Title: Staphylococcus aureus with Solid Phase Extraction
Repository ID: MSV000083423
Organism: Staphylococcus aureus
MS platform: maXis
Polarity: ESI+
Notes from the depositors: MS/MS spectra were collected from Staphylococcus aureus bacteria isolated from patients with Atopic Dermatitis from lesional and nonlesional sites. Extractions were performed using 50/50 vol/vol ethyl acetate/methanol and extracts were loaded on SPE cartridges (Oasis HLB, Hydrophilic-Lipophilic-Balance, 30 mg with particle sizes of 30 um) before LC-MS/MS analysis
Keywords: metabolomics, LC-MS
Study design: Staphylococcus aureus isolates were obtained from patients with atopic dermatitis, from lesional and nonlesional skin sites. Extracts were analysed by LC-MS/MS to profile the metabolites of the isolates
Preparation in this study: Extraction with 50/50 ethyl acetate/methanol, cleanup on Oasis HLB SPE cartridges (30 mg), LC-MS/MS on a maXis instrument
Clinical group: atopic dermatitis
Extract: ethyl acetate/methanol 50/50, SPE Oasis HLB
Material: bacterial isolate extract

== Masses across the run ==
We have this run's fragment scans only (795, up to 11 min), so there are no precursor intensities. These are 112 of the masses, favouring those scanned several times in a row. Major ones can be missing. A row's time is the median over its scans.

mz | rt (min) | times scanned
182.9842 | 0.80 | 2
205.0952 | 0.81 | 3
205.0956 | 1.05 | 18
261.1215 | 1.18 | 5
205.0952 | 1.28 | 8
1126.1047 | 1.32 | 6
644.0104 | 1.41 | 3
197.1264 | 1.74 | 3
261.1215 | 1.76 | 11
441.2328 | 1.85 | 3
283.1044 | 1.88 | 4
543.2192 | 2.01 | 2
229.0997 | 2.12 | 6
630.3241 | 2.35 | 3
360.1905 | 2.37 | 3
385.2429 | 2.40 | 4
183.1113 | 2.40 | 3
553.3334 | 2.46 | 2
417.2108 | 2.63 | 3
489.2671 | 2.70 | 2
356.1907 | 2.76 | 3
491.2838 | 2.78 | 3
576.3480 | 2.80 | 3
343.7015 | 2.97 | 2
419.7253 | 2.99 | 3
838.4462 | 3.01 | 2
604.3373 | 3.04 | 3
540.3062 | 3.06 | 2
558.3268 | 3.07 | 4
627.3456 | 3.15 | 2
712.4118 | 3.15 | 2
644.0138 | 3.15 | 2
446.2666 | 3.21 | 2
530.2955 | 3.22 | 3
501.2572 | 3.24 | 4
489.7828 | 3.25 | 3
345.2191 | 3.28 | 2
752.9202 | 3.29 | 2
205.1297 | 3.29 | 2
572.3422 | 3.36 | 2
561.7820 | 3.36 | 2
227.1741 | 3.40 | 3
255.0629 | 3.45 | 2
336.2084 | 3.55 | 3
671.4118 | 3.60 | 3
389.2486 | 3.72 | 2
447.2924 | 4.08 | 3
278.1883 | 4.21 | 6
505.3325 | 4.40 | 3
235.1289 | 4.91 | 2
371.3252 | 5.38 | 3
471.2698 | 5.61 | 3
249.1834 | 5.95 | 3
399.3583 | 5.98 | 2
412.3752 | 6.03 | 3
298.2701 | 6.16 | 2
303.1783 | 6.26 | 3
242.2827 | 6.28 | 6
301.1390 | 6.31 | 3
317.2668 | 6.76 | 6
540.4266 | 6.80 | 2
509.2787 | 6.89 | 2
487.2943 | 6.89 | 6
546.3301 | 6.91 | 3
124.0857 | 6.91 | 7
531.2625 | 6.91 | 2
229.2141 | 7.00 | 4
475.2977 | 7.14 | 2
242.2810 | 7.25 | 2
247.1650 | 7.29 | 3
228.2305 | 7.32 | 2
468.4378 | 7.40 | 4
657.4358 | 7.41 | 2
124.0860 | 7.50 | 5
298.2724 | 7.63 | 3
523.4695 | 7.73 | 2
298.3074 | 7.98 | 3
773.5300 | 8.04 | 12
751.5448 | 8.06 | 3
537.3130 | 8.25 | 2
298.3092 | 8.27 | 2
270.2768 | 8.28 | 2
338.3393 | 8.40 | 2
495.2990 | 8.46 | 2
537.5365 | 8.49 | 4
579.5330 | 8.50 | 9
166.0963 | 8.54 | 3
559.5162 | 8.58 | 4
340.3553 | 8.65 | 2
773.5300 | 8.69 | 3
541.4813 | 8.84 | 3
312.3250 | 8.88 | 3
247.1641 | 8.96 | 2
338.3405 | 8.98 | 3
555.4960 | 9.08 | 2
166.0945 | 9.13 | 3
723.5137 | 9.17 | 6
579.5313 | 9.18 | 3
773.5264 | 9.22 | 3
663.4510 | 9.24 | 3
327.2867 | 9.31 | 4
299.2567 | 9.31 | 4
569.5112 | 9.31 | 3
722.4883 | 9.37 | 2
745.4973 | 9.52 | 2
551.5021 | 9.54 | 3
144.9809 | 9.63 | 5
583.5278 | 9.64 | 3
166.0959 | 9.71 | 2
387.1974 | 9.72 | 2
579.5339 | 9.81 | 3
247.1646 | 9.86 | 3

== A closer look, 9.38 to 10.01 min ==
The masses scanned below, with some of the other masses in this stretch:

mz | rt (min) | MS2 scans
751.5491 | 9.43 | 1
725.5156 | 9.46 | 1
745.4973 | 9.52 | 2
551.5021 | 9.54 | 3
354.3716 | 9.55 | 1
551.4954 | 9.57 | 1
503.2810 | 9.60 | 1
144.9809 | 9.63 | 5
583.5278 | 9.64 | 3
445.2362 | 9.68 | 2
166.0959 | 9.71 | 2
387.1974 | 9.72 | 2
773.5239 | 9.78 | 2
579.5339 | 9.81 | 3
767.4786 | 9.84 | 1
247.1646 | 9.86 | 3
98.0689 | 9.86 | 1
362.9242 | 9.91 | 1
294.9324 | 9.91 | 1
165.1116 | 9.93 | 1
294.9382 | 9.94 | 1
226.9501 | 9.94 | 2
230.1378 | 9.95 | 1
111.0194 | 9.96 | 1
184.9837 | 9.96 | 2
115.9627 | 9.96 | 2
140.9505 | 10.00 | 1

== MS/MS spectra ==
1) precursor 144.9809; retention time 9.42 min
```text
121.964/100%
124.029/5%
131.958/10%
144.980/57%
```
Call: Ion formula probably C2H7ClO3P+. Much of the strong signal is not assigned to this ion.

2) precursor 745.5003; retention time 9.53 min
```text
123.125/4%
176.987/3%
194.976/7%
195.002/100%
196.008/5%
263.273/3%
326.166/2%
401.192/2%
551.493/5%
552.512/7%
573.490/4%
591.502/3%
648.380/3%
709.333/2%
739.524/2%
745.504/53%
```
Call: C38H75NaO10P+; most likely C38H75O10P as [M+Na]+. No structure assigned.
Annotated peaks: 195.002 C3H9NaO6P+ | 745.504 precursor

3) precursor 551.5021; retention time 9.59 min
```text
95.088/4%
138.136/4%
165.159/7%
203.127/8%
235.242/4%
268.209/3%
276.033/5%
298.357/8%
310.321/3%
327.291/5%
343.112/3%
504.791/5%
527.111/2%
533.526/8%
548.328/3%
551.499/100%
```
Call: Ion formula probably C35H67O4+. A better scan would help confirm this.

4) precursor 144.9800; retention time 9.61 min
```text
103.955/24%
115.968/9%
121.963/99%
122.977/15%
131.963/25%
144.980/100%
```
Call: Reads as inorganic or metal-containing ion.

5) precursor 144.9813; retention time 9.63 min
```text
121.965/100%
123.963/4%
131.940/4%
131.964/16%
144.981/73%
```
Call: Reads as inorganic or metal-containing ion.

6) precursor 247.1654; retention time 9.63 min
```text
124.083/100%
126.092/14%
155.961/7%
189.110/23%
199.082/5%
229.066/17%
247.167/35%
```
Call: Composition C12H19N6+; not identified further. A better scan would help confirm this. Much of the strong signal is not assigned to this ion.

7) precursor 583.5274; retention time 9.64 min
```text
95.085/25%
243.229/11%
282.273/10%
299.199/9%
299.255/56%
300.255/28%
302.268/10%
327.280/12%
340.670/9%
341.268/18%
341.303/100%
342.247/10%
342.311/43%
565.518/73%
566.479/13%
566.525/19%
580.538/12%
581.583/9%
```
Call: Ion formula probably C36H71O5+.
Annotated peaks: 95.085 C7H11+ | 243.229 C15H31O2+ | 299.255 C18H35O3+ | 341.268 C20H37O4+ | 341.303 C21H41O3+ | 565.518 C36H69O4+ loss of H2O

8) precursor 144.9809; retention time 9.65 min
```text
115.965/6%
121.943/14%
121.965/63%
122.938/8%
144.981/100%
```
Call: Ion formula probably C2H7ClO3P+.

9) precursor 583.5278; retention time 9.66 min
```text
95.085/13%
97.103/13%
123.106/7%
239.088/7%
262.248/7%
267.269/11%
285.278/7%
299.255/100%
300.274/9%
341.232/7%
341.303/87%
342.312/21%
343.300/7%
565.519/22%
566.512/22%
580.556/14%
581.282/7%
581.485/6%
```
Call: Ion formula probably C36H71O5+.
Annotated peaks: 95.085 C7H11+ | 267.269 C18H35O+ | 285.278 C18H37O2+ | 299.255 C18H35O3+ | 341.303 C21H41O3+ | 565.519 C36H69O4+ loss of H2O

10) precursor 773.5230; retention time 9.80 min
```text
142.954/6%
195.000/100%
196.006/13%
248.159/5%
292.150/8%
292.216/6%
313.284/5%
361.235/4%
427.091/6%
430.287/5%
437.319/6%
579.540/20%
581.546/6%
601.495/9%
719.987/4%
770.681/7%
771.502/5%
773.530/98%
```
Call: Ion formula probably C40H79NaO10P+. A better scan would help confirm this.
Annotated peaks: 142.954 C4O4P+ | 773.530 precursor

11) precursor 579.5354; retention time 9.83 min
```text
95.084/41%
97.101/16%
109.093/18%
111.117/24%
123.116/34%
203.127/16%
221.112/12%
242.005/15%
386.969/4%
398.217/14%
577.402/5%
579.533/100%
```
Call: Ranked ion formulas (unconfirmed): C37H71O4+, score 0.40. By mass alone: 111.117 C8H15+, 97.101 C7H13+.

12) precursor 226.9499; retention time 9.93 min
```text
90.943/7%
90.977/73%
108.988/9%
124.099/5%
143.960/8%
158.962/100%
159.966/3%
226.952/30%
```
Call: Reads as salt cluster ion.

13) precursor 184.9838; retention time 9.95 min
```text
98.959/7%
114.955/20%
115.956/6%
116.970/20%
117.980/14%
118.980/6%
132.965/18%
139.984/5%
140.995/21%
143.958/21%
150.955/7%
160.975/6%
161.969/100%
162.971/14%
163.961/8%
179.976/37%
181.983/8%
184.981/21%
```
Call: Reads as inorganic or metal-containing ion. A better scan would help confirm this.

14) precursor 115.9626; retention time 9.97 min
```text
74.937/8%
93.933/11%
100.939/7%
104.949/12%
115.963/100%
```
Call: Reads as inorganic or metal-containing ion. A better scan would help confirm this.

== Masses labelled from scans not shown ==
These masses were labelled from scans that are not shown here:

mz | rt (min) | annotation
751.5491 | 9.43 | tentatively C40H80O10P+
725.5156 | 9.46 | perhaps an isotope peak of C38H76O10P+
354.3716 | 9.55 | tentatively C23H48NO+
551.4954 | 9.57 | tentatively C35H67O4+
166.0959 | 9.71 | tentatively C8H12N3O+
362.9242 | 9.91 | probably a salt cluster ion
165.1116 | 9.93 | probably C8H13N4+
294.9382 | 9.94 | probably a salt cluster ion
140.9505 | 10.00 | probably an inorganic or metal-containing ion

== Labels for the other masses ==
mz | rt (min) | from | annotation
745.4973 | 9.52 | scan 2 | probably C38H75O10P [M+Na]+
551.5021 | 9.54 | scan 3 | tentatively C35H67O4+
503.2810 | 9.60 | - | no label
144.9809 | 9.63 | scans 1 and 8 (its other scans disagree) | tentatively C2H7ClO3P+ (the spectrum may be mixed)
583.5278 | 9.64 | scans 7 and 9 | tentatively C36H71O5+
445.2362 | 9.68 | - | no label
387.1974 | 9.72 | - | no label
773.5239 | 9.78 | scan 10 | tentatively C40H79NaO10P+
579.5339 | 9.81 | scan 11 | no label
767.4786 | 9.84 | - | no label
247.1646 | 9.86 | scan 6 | probably C12H19N6+ (the spectrum may be mixed)
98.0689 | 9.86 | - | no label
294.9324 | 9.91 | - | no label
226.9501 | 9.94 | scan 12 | probably a salt cluster ion
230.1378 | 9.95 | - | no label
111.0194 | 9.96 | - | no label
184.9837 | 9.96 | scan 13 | probably an inorganic or metal-containing ion
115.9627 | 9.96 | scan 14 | probably an inorganic or metal-containing ion